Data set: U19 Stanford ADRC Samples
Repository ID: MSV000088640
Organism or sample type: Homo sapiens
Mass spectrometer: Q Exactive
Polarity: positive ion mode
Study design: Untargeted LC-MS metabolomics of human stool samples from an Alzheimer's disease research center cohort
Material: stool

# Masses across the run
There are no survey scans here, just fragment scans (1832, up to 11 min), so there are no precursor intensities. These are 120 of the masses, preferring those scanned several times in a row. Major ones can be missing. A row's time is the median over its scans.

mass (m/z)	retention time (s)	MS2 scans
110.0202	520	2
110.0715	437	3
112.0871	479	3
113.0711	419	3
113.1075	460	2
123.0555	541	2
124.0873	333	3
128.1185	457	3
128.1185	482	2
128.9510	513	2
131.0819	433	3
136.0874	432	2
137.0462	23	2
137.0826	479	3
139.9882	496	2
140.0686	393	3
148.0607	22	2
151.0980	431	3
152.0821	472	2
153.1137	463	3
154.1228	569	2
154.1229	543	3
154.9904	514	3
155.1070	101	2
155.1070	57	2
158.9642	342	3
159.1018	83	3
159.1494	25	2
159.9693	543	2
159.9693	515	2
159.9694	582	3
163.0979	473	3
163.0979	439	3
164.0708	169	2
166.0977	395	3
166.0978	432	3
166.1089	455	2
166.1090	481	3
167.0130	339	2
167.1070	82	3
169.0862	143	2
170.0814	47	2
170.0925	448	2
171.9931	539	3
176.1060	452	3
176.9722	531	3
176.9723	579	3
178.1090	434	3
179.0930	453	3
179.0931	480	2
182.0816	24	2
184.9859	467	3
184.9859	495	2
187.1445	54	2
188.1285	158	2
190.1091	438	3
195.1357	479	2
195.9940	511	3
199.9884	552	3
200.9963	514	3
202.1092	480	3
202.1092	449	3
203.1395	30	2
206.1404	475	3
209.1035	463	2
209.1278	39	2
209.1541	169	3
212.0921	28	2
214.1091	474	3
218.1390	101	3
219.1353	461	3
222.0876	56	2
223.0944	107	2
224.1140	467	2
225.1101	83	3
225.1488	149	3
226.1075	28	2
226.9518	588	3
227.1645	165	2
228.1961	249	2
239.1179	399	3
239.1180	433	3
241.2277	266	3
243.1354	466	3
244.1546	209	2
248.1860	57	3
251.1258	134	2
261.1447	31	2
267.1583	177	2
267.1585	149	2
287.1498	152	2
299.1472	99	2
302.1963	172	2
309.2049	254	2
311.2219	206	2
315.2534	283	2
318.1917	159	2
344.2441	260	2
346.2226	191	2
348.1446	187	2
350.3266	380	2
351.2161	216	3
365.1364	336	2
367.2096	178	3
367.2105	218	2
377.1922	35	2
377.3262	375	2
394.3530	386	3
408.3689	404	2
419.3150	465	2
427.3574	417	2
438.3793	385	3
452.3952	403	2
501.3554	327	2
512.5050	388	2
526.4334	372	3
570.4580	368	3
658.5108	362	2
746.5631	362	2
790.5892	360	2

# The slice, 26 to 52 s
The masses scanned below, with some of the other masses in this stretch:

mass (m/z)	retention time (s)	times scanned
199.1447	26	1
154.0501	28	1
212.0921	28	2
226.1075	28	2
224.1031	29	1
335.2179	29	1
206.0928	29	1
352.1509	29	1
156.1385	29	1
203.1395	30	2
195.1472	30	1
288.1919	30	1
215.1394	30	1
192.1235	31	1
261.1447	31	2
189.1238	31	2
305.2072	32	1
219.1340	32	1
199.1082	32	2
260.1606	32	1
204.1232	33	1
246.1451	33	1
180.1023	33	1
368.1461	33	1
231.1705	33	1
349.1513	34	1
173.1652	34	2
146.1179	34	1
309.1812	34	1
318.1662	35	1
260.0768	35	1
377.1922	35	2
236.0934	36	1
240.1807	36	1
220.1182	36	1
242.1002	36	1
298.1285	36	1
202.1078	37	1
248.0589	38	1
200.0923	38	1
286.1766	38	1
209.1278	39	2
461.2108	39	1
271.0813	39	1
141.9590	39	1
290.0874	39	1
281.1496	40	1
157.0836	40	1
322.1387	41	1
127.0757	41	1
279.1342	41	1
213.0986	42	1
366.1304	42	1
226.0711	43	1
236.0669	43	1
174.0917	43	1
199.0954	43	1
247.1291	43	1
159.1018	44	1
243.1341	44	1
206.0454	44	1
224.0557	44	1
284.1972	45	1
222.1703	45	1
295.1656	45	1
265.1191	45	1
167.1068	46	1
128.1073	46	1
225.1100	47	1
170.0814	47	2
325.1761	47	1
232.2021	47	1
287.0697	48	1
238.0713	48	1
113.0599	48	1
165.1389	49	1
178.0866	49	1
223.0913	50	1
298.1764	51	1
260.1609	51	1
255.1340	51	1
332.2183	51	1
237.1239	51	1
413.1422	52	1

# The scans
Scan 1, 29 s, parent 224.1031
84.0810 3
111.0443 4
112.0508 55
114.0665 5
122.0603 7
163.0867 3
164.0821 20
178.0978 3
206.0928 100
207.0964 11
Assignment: The ion is C10H14N3O3+.
Peak formulas, by exact mass: 206.0928 C10H12N3O2+ loss of H2O | 164.0821 C8H10N3O+ loss of C2H4O2 | 122.0603 C7H8NO+ | 114.0665 C4H8N3O+ | 112.0508 C4H6N3O+

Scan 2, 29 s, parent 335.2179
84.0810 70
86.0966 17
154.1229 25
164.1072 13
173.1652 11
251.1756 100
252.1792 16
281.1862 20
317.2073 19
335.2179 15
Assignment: Likely formula C15H30N2O6 ([M+H]+, ion C15H31N2O6+).
Peak formulas, by exact mass: 335.2179 C15H31N2O6+ precursor | 317.2073 C15H29N2O5+ loss of H2O | 281.1862 C15H25N2O3+ loss of 3 H2O | 251.1756 C14H23N2O2+ | 173.1652 C9H21N2O+ | 164.1072 C10H14NO+ | 154.1229 C9H16NO+ | 86.0966 C5H12N+ | 84.0810 C5H10N+
Structure candidates for C15H30N2O6 [M+H]+, most likely first: 0.11 CCCC(=O)NCCCCCNCC(=O)C(O)C(O)C(O)CO (in silico) | 0.89 not listed

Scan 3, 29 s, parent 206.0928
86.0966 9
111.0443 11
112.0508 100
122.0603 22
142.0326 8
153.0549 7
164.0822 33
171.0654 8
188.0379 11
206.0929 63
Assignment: Tentative composition C10H12N3O2+.
Peak formulas, by exact mass: 206.0929 C10H12N3O2+ precursor | 164.0822 C8H10N3O+ loss of C2H2O | 122.0603 C7H8NO+ loss of C3H4N2O | 112.0508 C4H6N3O+ loss of C6H6O | 111.0443 C6H7O2+ loss of C4H5N3

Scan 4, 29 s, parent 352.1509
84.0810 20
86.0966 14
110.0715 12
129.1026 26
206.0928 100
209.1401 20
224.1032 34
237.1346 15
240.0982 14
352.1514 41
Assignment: Level 4: C16H21N3O6 | [M+H]+.
Peak formulas, by exact mass: 352.1514 C16H22N3O6+ precursor | 240.0982 C10H14N3O4+ | 224.1032 C10H14N3O3+ | 206.0928 C10H12N3O2+ | 129.1026 C6H13N2O+ | 110.0715 C5H8N3+ | 86.0966 C5H12N+ | 84.0810 C5H10N+

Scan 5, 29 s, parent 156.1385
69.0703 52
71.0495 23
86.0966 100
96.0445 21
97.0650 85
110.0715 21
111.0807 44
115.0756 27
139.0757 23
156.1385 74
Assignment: Likely formula C9H17NO ([M+H]+, ion C9H18NO+).
Peak formulas, by exact mass: 156.1385 C9H18NO+ precursor | 111.0807 C7H11O+ loss of C2H7N | 97.0650 C6H9O+ loss of C3H9N | 86.0966 C5H12N+ loss of C4H6O | 71.0495 C4H7O+ loss of C5H11N | 69.0703 C5H9+ loss of C4H9NO

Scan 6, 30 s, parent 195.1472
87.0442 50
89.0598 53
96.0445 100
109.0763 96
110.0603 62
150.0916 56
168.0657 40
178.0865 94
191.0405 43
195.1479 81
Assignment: The ion is C9H20N2NaO+. This ion alone may not settle the call.

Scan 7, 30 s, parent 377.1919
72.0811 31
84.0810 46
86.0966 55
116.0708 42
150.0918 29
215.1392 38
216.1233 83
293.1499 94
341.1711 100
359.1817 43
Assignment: Likely formula C16H28N2O8 ([M+H]+, ion C16H29N2O8+). Likely class: Carboxylic acids and derivatives.
Peak formulas, by exact mass: 359.1817 C16H27N2O7+ loss of H2O | 341.1711 C16H25N2O6+ loss of 2 H2O | 293.1499 C15H21N2O4+ | 216.1233 C10H18NO4+ | 215.1392 C10H19N2O3+ | 150.0918 C9H12NO+ | 116.0708 C5H10NO2+ | 86.0966 C5H12N+ | 84.0810 C5H10N+ | 72.0811 C4H10N+
Structure candidates for C16H28N2O8 [M+H]+, most likely first: 0.09 CC(C)C(NCC(=O)C(O)C(O)C(O)CO)C(=O)N1CCCC1C(=O)O (in silico) | 0.05 CC(C)C(NCC1(O)OC(CO)C(O)C1O)C(=O)N1CCCC1C(=O)O (in silico) | 0.86 not listed

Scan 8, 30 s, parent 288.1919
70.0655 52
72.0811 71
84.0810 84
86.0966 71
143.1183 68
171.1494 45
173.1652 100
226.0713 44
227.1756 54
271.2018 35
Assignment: Likely formula C13H25N3O4 ([M+H]+, ion C13H26N3O4+).
Peak formulas, by exact mass: 227.1756 C12H23N2O2+ loss of CH3NO2 | 173.1652 C9H21N2O+ | 171.1494 C9H19N2O+ | 143.1183 C7H15N2O+ | 86.0966 C5H12N+ | 84.0810 C5H10N+ | 72.0811 C4H10N+ | 70.0655 C4H8N+

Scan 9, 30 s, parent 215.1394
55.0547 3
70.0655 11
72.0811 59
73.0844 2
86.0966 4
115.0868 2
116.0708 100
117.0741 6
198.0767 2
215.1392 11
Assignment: Valylproline, C10H18N2O3, [M+H]+, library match (level 2). SMILES CC(C)C(N)C(=O)N1CCCC1C(=O)O. Belongs to Organic acids and derivatives > Carboxylic acids and derivatives.
Peak formulas, by exact mass: 215.1392 C10H19N2O3+ precursor | 116.0708 C5H10NO2+ from *N1CCCC1C(=O)O | 86.0966 C5H12N+ | 72.0811 C4H10N+ valine immonium | 70.0655 C4H8N+ pyrrolinium (proline/pyrrolidine immonium) | 55.0547 C4H7+

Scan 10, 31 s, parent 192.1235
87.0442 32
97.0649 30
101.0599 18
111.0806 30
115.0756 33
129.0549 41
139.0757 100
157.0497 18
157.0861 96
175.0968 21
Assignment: Likely formula C8H14O4 ([M+NH4]+, ion C8H18NO4+).
Peak formulas, by exact mass: 175.0968 C8H15O4+ loss of NH3 | 157.0861 C8H13O3+ loss of H2O + NH3 | 139.0757 C8H11O2+ loss of 2 H2O + NH3 | 129.0549 C6H9O3+ | 115.0756 C6H11O2+ loss of C2H7NO2 | 111.0806 C7H11O+ | 101.0599 C5H9O2+ loss of C3H9NO2 | 97.0649 C6H9O+ | 87.0442 C4H7O2+

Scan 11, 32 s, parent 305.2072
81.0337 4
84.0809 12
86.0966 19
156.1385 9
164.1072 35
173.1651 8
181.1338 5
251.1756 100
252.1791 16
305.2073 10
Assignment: C14H29N2O5+ fits the precursor's mass; [M+H]+ of C14H28N2O5. Structure not assigned.
Peak formulas, by exact mass: 305.2073 C14H29N2O5+ precursor | 251.1756 C14H23N2O2+ loss of 3 H2O | 173.1651 C9H21N2O+ | 164.1072 C10H14NO+ | 156.1385 C9H18NO+ | 86.0966 C5H12N+ | 84.0809 C5H10N+ | 81.0337 C5H5O+

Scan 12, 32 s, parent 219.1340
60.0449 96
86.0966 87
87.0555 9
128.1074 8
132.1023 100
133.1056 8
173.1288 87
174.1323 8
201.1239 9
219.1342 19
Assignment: Serylleucine, C9H18N2O4, [M+H]+, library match (level 2). SMILES CC(C)CC(NC(=O)C(N)CO)C(=O)O Could also be Ser-Ile (CCC(C)C(NC(=O)C(N)CO)C(=O)O). Belongs to Carboxylic acids and derivatives.
Peak formulas, by exact mass: 219.1342 C9H19N2O4+ precursor | 201.1239 C9H17N2O3+ loss of H2O | 173.1288 C8H17N2O2+ loss of CH2O2 | 132.1023 C6H14NO2+ loss of C3H5NO2 | 128.1074 C7H14NO+ loss of C2H5NO3 | 87.0555 C3H7N2O+ | 86.0966 C5H12N+ | 60.0449 C2H6NO+

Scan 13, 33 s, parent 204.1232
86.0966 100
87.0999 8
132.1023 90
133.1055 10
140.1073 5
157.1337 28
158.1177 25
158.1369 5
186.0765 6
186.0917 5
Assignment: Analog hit: C4:0 N-Acyl Leucine | CCCC(=O)NC(CC(C)C)C(=O)O | [M+H]+ | delta +1.9793 | +O -CH2. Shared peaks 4, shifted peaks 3. Ion C9H18NO4+, neutral C9H17NO4. The formula is firmer than the structure.
Peak formulas, by exact mass: 158.1177 C8H16NO2+ loss of CH2O2 | 132.1023 C6H14NO2+ loss of C3H4O2 | 86.0966 C5H12N+

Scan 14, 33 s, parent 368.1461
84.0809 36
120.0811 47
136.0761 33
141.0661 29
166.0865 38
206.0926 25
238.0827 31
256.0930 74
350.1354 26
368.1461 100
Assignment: Likely formula C16H21N3O7 ([M+H]+, ion C16H22N3O7+).
Peak formulas, by exact mass: 368.1461 C16H22N3O7+ precursor | 350.1354 C16H20N3O6+ loss of H2O | 256.0930 C10H14N3O5+ | 238.0827 C10H12N3O4+ | 206.0926 C10H12N3O2+ | 166.0865 C9H12NO2+ | 141.0661 C6H9N2O2+ | 136.0761 C8H10NO+ | 120.0811 C8H10N+ | 84.0809 C5H10N+
Structure candidates for C16H21N3O7 [M+H]+, most likely first: 0.08 Gly-Glu-Tyr, NCC(=O)NC(CCC(=O)O)C(=O)NC(Cc1ccc(O)cc1)C(=O)O | 0.04 Ala-Asp-Tyr, CC(N)C(=O)NC(CC(=O)O)C(=O)NC(Cc1ccc(O)cc1)C(=O)O | 0.04 Glu-Gly-Tyr, NC(CCC(=O)O)C(=O)NCC(=O)NC(Cc1ccc(O)cc1)C(=O)O | 0.84 not listed

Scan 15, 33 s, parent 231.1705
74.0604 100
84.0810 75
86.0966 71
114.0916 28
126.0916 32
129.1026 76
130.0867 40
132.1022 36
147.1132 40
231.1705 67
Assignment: Likely formula C11H22N2O3 ([M+H]+, ion C11H23N2O3+). Likely class: Carboxylic acids and derivatives.
Peak formulas, by exact mass: 231.1705 C11H23N2O3+ precursor | 147.1132 C6H15N2O2+ loss of C5H8O | 132.1022 C6H14NO2+ loss of C5H9NO | 130.0867 C6H12NO2+ | 129.1026 C6H13N2O+ | 126.0916 C7H12NO+ | 114.0916 C6H12NO+ | 86.0966 C5H12N+ | 84.0810 C5H10N+ | 74.0604 C3H8NO+
Structure candidates for C11H22N2O3 [M+H]+, most likely first: 0.11 6-amino-2-(3-methylbutanoylamino)hexanoic acid, CC(C)CC(=O)NC(CCCCN)C(=O)O | 0.89 not listed

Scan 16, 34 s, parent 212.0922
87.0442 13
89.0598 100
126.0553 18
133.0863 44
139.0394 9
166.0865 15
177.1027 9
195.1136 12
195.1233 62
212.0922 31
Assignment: The ion is C10H14NO4+.
Peak formulas, by exact mass: 212.0922 C10H14NO4+ precursor | 166.0865 C9H12NO2+ loss of CH2O2 | 139.0394 C7H7O3+ loss of C3H7NO | 126.0553 C6H8NO2+ loss of C4H6O2 | 89.0598 C4H9O2+ | 87.0442 C4H7O2+

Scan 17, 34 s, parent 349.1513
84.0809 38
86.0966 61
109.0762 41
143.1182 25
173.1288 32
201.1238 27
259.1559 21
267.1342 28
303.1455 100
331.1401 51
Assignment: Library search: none. Candidate ion formulas, none certain: C16H21N4O5+, score 0.86. The first would be C16H20N4O5 as [M+H]+. Under C16H21N4O5+: fragment formulas: 331.1401 C16H19N4O4+, 303.1455 C15H19N4O3+, 267.1342 C13H19N2O4+, 259.1559 C14H19N4O+, 201.1238 C9H17N2O3+, 173.1288 C8H17N2O2+, 143.1182 C7H15N2O+, 109.0762 C6H9N2+, 86.0966 C5H12N+, 84.0809 C5H10N+. Losses from the precursor: H2O to 331.1401, CH2O2 to 303.1455.

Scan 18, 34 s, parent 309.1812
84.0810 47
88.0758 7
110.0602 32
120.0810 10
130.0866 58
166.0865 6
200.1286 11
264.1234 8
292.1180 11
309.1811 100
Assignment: Tentative composition C16H25N2O4+.
Peak formulas, by exact mass: 309.1811 C16H25N2O4+ precursor | 264.1234 C14H18NO4+ loss of C2H7N | 200.1286 C10H18NO3+ | 166.0865 C9H12NO2+ | 130.0866 C6H12NO2+ | 120.0810 C8H10N+ | 110.0602 C6H8NO+ | 88.0758 C4H10NO+ | 84.0810 C5H10N+

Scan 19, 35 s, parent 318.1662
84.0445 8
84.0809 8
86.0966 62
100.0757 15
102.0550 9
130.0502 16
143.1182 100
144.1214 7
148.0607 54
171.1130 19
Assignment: Likely formula C13H23N3O6 ([M+H]+, ion C13H24N3O6+). Likely class: Polypeptides.
Peak formulas, by exact mass: 171.1130 C8H15N2O2+ | 148.0607 C5H10NO4+ | 143.1182 C7H15N2O+ | 130.0502 C5H8NO3+ | 102.0550 C4H8NO2+ | 100.0757 C5H10NO+ | 86.0966 C5H12N+ | 84.0809 C5H10N+ | 84.0445 C4H6NO+

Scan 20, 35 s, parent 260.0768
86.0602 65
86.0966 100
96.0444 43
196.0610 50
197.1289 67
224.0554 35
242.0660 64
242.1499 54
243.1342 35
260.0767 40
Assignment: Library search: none. Formula: undetermined. Losses from the precursor: H2O to 242.0660, 2 H2O to 224.0554, CH2O2 + H2O to 196.0610. By mass alone: 96.0444 C5H6NO+, 86.0966 C5H12N+, 86.0602 C4H8NO+. Often a marker: 86.0966 (leucine or isoleucine immonium); isomers are possible.

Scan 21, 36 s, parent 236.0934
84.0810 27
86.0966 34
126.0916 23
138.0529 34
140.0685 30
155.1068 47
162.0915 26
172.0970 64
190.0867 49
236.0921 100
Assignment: The ion is C12H14NO4+.

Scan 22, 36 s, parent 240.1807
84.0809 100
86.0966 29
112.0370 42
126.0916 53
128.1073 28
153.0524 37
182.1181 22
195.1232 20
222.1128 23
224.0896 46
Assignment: The ion is C10H26NO5+. Likely class: Organooxygen compounds. This scan alone may not settle the call.
Peak formulas, by exact mass: 195.1232 C8H19O5+ loss of C2H7N

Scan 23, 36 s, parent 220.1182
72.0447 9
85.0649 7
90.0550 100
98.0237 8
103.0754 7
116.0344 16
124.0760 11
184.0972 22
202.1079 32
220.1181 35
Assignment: Neutral formula C9H17NO5 ([M+H]+); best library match pantothenic acid, SMILES CC(C)(CO)C(O)C(=O)NCCC(=O)O. (Organic oxygen compounds / Organooxygen compounds).
Peak formulas, by exact mass: 220.1181 C9H18NO5+ precursor | 202.1079 C9H16NO4+ loss of H2O | 184.0972 C9H14NO3+ loss of 2 H2O | 124.0760 C7H10NO+ | 116.0344 C4H6NO3+ from *C(=O)NCCC(=O)O | 103.0754 C5H11O2+ from *C(O)C(C)(C)CO | 98.0237 C4H4NO2+ | 90.0550 C3H8NO2+ | 85.0649 C5H9O+ | 72.0447 C3H6NO+

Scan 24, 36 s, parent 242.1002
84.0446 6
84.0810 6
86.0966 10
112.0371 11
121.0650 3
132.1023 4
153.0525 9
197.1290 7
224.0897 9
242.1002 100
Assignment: Appears at about the same time as scan 23, and together they fit one molecule, C9H17NO5, as [M+H]+ there and [M+Na]+ here. [M+Na]+ of C9H17NO5; best candidate, uncertain: pantothenic acid, CC(C)(CO)C(O)C(=O)NCCC(=O)O. This scan alone may not settle the call.
Peak formulas, by exact mass: 242.1002 C9H17NNaO5+ precursor | 224.0897 C9H15NNaO4+ loss of H2O | 153.0525 C6H10NaO3+ loss of C3H7NO2 | 132.1023 C6H14NO2+ | 121.0650 C8H9O+ | 112.0371 C3H7NNaO2+ | 86.0966 C5H12N+ | 84.0810 C5H10N+ | 84.0446 C4H6NO+
Structure candidates for C9H17NO5 [M+Na]+, most likely first: 0.56 pantothenic acid, CC(C)(CO)C(O)C(=O)NCCC(=O)O | 0.44 not listed

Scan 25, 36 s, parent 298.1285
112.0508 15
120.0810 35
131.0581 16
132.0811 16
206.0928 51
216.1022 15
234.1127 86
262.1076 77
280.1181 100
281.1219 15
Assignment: Likely formula C14H19NO6 ([M+H]+, ion C14H20NO6+). Likely class: Carboxylic acids and derivatives.
Peak formulas, by exact mass: 280.1181 C14H18NO5+ loss of H2O | 262.1076 C14H16NO4+ loss of 2 H2O | 234.1127 C13H16NO3+ loss of CH2O2 + H2O | 216.1022 C13H14NO2+ | 132.0811 C9H10N+ | 120.0810 C8H10N+
Structure candidates for C14H19NO6 [M+H]+, most likely first: 0.24 O=C(O)C(Cc1ccccc1)NCC1(O)OCC(O)C1O | 0.19 O=C(O)C(Cc1ccccc1)NCC(=O)C(O)C(O)CO | 0.57 not listed

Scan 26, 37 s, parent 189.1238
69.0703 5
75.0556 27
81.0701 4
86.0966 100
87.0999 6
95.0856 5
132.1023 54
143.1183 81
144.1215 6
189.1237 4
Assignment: The ion is C8H17N2O3+. Likely class: Carboxylic acids and derivatives.
Peak formulas, by exact mass: 189.1237 C8H17N2O3+ precursor | 143.1183 C7H15N2O+ loss of CH2O2 | 132.1023 C6H14NO2+ loss of C2H3NO | 95.0856 C7H11+ loss of CH6N2O3 | 86.0966 C5H12N+ | 75.0556 C2H7N2O+ | 69.0703 C5H9+

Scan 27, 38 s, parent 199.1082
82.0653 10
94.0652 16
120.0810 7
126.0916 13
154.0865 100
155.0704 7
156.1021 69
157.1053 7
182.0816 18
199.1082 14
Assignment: Tentative composition C9H15N2O3+.
Peak formulas, by exact mass: 199.1082 C9H15N2O3+ precursor | 182.0816 C9H12NO3+ loss of NH3 | 156.1021 C8H14NO2+ loss of HNCO | 155.0704 C8H11O3+ loss of CH4N2 | 154.0865 C8H12NO2+ loss of CH3NO | 126.0916 C7H12NO+ loss of C2H3NO2 | 120.0810 C8H10N+ loss of CH5NO3 | 94.0652 C6H8N+ | 82.0653 C5H8N+

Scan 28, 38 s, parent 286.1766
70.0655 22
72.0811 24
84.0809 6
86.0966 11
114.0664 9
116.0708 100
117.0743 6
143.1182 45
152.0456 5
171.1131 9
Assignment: Tentatively Ala-Val-Pro, CC(N)C(=O)NC(C(=O)N1CCCC1C(=O)O)C(C)C or a related isomer (C13H23N3O4, [M+H]+). Likely class: Carboxylic acids and derivatives.
Peak formulas, by exact mass: 171.1131 C8H15N2O2+ | 152.0456 C6H6N3O2+ | 143.1182 C7H15N2O+ | 116.0708 C5H10NO2+ | 114.0664 C4H8N3O+ | 86.0966 C5H12N+ | 84.0809 C5H10N+ | 72.0811 C4H10N+ | 70.0655 C4H8N+
Structure candidates for C13H23N3O4 [M+H]+, most likely first: 0.31 Ala-Val-Pro, CC(N)C(=O)NC(C(=O)N1CCCC1C(=O)O)C(C)C | 0.04 Val-Ala-Pro, CC(NC(=O)C(N)C(C)C)C(=O)N1CCCC1C(=O)O | 0.04 CC(C)CC(N)C(=O)NCC(=O)N1CCCC1C(=O)O | 0.61 not listed

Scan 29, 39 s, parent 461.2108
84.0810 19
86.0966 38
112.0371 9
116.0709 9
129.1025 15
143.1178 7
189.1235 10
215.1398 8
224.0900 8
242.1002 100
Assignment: Appears at about the same time as scan 23, and together they fit one molecule, C9H17NO5, as [M+H]+ there and [2M+Na]+ here. So this ion is probably C18H34N2NaO10+.
Peak formulas, by exact mass: 242.1002 C9H17NNaO5+ | 224.0900 C9H15NNaO4+ | 215.1398 C10H19N2O3+ | 189.1235 C8H17N2O3+ | 143.1178 C7H15N2O+ | 129.1025 C6H13N2O+ | 116.0709 C5H10NO2+ | 112.0371 C3H7NNaO2+ | 86.0966 C5H12N+ | 84.0810 C5H10N+

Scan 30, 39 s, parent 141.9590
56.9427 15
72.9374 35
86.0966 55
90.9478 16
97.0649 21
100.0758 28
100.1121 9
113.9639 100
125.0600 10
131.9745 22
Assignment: Probably not a sample metabolite as such: iron adduct ion, FeC3H4NO2+. This scan alone may not settle the call.

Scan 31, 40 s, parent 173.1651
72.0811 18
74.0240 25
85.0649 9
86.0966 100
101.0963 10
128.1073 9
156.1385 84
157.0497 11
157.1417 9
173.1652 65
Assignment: Comes out with scan 5, and the two masses fit one molecule, C9H17NO, as [M+H]+ there and [M+NH4]+ here. So this ion is probably C9H21N2O+.
Peak formulas, by exact mass: 173.1652 C9H21N2O+ precursor | 156.1385 C9H18NO+ loss of NH3 | 128.1073 C7H14NO+ loss of C2H7N | 101.0963 C6H13O+ loss of C3H8N2 | 86.0966 C5H12N+ loss of C4H9NO | 85.0649 C5H9O+ loss of C4H12N2 | 72.0811 C4H10N+

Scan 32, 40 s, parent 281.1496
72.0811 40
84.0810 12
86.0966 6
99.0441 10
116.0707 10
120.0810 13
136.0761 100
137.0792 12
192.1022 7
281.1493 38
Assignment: Tentatively Val-Tyr, CC(C)C(N)C(=O)NC(Cc1ccc(O)cc1)C(=O)O or a related isomer (C14H20N2O4, [M+H]+). Likely class: Carboxylic acids and derivatives.
Peak formulas, by exact mass: 281.1493 C14H21N2O4+ precursor | 192.1022 C11H14NO2+ loss of C3H7NO2 | 136.0761 C8H10NO+ | 120.0810 C8H10N+ | 116.0707 C5H10NO2+ | 99.0441 C5H7O2+ | 86.0966 C5H12N+ | 84.0810 C5H10N+ | 72.0811 C4H10N+
Structure candidates for C14H20N2O4 [M+H]+, most likely first: 0.21 Val-Tyr, CC(C)C(N)C(=O)NC(Cc1ccc(O)cc1)C(=O)O | 0.05 Tyrosyl-Valine, CC(C)C(NC(=O)C(N)Cc1ccc(O)cc1)C(=O)O | 0.74 not listed

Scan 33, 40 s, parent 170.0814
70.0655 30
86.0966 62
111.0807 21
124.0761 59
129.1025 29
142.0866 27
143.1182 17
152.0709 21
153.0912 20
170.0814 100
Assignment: The ion is C8H12NO3+. May be an in-source fragment.
Peak formulas, by exact mass: 170.0814 C8H12NO3+ precursor | 152.0709 C8H10NO2+ loss of H2O | 142.0866 C7H12NO2+ loss of CO | 124.0761 C7H10NO+ loss of CH2O2 | 111.0807 C7H11O+ loss of CHNO2 | 86.0966 C5H12N+ loss of C3O3 | 70.0655 C4H8N+

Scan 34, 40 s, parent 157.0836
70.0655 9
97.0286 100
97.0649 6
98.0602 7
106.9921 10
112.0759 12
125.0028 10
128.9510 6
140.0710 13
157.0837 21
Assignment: Tentative composition C6H14NaO3+. This scan alone may not settle the call. Some main peaks are unassigned, so the spectrum may be mixed.

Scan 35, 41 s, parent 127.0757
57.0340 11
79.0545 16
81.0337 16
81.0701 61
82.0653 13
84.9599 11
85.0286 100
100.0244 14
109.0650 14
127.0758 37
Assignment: The ion is C7H11O2+.
Peak formulas, by exact mass: 127.0758 C7H11O2+ precursor | 109.0650 C7H9O+ loss of H2O | 85.0286 C4H5O2+ loss of C3H6 | 81.0701 C6H9+ loss of CH2O2 | 81.0337 C5H5O+ loss of C2H6O | 79.0545 C6H7+ loss of CH4O2 | 57.0340 C3H5O+ loss of C4H6O

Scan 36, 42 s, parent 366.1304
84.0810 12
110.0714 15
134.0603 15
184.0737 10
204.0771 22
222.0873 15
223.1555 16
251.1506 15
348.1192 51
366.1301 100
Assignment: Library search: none. Formula: undetermined. Losses from the precursor: H2O to 348.1192, C6H10O5 to 204.0771. By mass alone: 110.0714 C5H8N3+, 84.0810 C5H10N+. Often a marker: 110.0714 (histidine immonium), 84.0810 (lysine or pipecolate immonium); isomers are possible.

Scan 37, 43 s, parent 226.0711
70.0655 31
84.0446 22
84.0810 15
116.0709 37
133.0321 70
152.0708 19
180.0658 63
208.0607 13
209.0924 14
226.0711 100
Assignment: The ion is C10H12NO5+.

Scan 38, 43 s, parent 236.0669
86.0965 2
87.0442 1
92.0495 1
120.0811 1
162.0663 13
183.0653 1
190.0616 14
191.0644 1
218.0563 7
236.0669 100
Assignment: Likely formula C10H9N3O4 ([M+H]+, ion C10H10N3O4+).
Peak formulas, by exact mass: 236.0669 C10H10N3O4+ precursor | 218.0563 C10H8N3O3+ loss of H2O | 190.0616 C9H8N3O2+ loss of CH2O2 | 162.0663 C8H8N3O+ loss of C2H2O3 | 120.0811 C8H10N+ | 92.0495 C6H6N+ | 87.0442 C4H7O2+

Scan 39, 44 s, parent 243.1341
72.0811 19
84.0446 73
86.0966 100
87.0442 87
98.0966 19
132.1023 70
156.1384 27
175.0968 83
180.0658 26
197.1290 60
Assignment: The ion is C11H19N2O4+.
Peak formulas, by exact mass: 197.1290 C10H17N2O2+ loss of CH2O2 | 180.0658 C9H10NO3+ | 175.0968 C8H15O4+ loss of C3H4N2 | 156.1384 C9H18NO+ loss of C2HNO3 | 132.1023 C6H14NO2+ | 98.0966 C6H12N+ | 87.0442 C4H7O2+ | 86.0966 C5H12N+ | 84.0446 C4H6NO+ | 72.0811 C4H10N+

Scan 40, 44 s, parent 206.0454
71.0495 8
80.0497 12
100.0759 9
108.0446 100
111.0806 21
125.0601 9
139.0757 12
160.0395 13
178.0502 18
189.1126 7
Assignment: The ion is C10H8NO4+. This scan alone may not settle the call.
Peak formulas, by exact mass: 178.0502 C9H8NO3+ loss of CO | 160.0395 C9H6NO2+ loss of CH2O2 | 108.0446 C6H6NO+ loss of C4H2O3

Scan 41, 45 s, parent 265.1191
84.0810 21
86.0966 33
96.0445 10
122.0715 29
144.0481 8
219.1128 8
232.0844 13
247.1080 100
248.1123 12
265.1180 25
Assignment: Likely formula C13H16N2O4 ([M+H]+, ion C13H17N2O4+).
Peak formulas, by exact mass: 265.1180 C13H17N2O4+ precursor | 247.1080 C13H15N2O3+ loss of H2O | 232.0844 C12H12N2O3+• | 219.1128 C12H15N2O2+ loss of CH2O2 | 96.0445 C5H6NO+ | 86.0966 C5H12N+ | 84.0810 C5H10N+
Structure candidates for C13H16N2O4 [M+H]+, most likely first: 0.19 COc1cc2c(cc1O)NC(O)C1CCCN1C2=O | 0.05 Cc1c(CO)c2c(n1C)C(=O)C=C(NCCO)C2=O | 0.76 not listed

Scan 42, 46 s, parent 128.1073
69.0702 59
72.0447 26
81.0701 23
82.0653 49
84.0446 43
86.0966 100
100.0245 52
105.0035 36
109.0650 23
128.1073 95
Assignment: Tentative composition C7H14NO+. May be an in-source fragment.
Peak formulas, by exact mass: 128.1073 C7H14NO+ precursor | 86.0966 C5H12N+ loss of C2H2O | 84.0446 C4H6NO+ loss of C3H8 | 82.0653 C5H8N+ loss of C2H6O | 81.0701 C6H9+ loss of CH5NO | 72.0447 C3H6NO+ loss of C4H8 | 69.0702 C5H9+ loss of C2H5NO

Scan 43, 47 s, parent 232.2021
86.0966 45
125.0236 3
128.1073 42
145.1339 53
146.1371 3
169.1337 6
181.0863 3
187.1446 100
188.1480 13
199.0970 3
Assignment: Likely formula C11H22N2O2 ([M+NH4]+, ion C11H26N3O2+). Likely class: Carboxylic acids and derivatives.
Peak formulas, by exact mass: 187.1446 C9H19N2O2+ loss of C2H7N | 169.1337 C9H17N2O+ | 145.1339 C7H17N2O+ loss of C4H9NO | 128.1073 C7H14NO+ | 86.0966 C5H12N+

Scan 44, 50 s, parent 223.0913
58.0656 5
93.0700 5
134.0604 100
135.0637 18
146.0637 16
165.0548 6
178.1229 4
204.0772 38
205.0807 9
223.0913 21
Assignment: The ion is C10H12N3O3+. The selected precursor is its M+1 isotope peak.

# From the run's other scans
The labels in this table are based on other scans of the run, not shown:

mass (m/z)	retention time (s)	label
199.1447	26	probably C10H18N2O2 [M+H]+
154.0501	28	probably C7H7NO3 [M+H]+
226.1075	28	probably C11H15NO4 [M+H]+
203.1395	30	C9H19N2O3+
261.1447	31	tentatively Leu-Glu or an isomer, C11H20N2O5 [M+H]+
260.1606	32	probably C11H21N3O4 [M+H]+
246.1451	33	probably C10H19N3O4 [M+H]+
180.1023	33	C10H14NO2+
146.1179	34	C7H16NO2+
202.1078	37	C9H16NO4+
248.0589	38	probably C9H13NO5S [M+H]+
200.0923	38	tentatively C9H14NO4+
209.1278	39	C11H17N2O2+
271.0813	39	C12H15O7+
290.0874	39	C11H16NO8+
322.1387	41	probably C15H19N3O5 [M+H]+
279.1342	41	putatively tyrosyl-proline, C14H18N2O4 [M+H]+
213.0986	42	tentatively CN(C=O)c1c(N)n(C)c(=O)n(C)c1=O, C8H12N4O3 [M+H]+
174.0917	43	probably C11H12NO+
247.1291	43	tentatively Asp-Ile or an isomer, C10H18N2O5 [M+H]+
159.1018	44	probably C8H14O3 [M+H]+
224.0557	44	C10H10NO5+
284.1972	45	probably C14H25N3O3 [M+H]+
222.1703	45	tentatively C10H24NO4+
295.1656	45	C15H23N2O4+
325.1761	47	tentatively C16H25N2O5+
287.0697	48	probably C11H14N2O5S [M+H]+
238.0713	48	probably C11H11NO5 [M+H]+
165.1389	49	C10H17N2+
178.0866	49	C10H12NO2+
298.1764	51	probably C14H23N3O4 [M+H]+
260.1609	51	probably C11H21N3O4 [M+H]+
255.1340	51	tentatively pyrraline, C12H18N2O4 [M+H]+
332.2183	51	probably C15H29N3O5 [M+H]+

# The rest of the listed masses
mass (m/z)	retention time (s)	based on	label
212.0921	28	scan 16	C10H14NO4+
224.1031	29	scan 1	C10H14N3O3+
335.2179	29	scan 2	probably C15H30N2O6 [M+H]+
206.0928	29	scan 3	tentatively C10H12N3O2+
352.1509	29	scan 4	probably C16H21N3O6 [M+H]+
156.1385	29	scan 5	probably C9H17NO [M+H]+
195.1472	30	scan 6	probably C9H20N2NaO+
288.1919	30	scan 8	probably C13H25N3O4 [M+H]+
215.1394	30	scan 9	putatively Valylproline, C10H18N2O3 [M+H]+
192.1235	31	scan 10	probably C8H14O4 [M+NH4]+
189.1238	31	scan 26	C8H17N2O3+
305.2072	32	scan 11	probably C14H28N2O5 [M+H]+
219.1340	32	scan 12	putatively Serylleucine or an isomer, C9H18N2O4 [M+H]+
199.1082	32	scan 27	tentatively C9H15N2O3+
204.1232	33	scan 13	probably C9H17NO4 [M+H]+
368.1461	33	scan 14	probably C16H21N3O7 [M+H]+
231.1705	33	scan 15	probably C11H22N2O3 [M+H]+
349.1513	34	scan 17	unassigned
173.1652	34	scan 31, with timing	probably [M+NH4]+ of the molecule that gives 156.1385 (C9H17NO)
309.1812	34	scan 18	tentatively C16H25N2O4+
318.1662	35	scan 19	probably C13H23N3O6 [M+H]+
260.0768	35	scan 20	unassigned
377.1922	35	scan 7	probably C16H28N2O8 [M+H]+
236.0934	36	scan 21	probably C12H14NO4+
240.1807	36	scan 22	probably C10H26NO5+
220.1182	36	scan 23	putatively pantothenic acid, C9H17NO5 [M+H]+
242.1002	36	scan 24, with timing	probably [M+Na]+ of the molecule that gives 220.1182 (putatively pantothenic acid)
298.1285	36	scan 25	probably C14H19NO6 [M+H]+
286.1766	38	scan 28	tentatively Ala-Val-Pro or an isomer, C13H23N3O4 [M+H]+
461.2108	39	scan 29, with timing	probably [2M+Na]+ of the molecule that gives 220.1182 (putatively pantothenic acid)
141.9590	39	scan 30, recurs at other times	probably an iron adduct ion (perhaps background, or a peak's tail)
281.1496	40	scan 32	tentatively Val-Tyr or an isomer, C14H20N2O4 [M+H]+
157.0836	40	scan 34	tentatively C6H14NaO3+ (the spectrum may be mixed)
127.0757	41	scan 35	C7H11O2+
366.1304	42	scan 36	unassigned
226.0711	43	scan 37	probably C10H12NO5+
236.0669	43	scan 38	probably C10H9N3O4 [M+H]+
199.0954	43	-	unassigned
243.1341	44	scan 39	C11H19N2O4+
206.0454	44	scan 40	probably C10H8NO4+
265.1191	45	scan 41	probably C13H16N2O4 [M+H]+
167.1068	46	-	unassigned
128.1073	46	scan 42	tentatively C7H14NO+
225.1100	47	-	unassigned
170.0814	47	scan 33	C8H12NO3+
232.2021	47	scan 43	probably C11H22N2O2 [M+NH4]+
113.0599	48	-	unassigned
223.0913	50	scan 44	perhaps an isotope peak of C10H12N3O3+
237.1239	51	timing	probably [M+H-H2O]+ of the molecule that gives 255.1340 (tentatively pyrraline)
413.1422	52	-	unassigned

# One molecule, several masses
- At 29 s, 2 masses probably come from one molecule, C9H17NO: 156.1385 [M+H]+ and 173.1652 [M+NH4]+.
- At 36 s, 3 masses probably come from one molecule, putatively pantothenic acid (C9H17NO5): 220.1182 [M+H]+, 242.1002 [M+Na]+ and 461.2108 [2M+Na]+.
- At 51 s, 2 masses probably come from one molecule, tentatively pyrraline (C12H18N2O4): 255.1340 [M+H]+ and 237.1239 [M+H-H2O]+.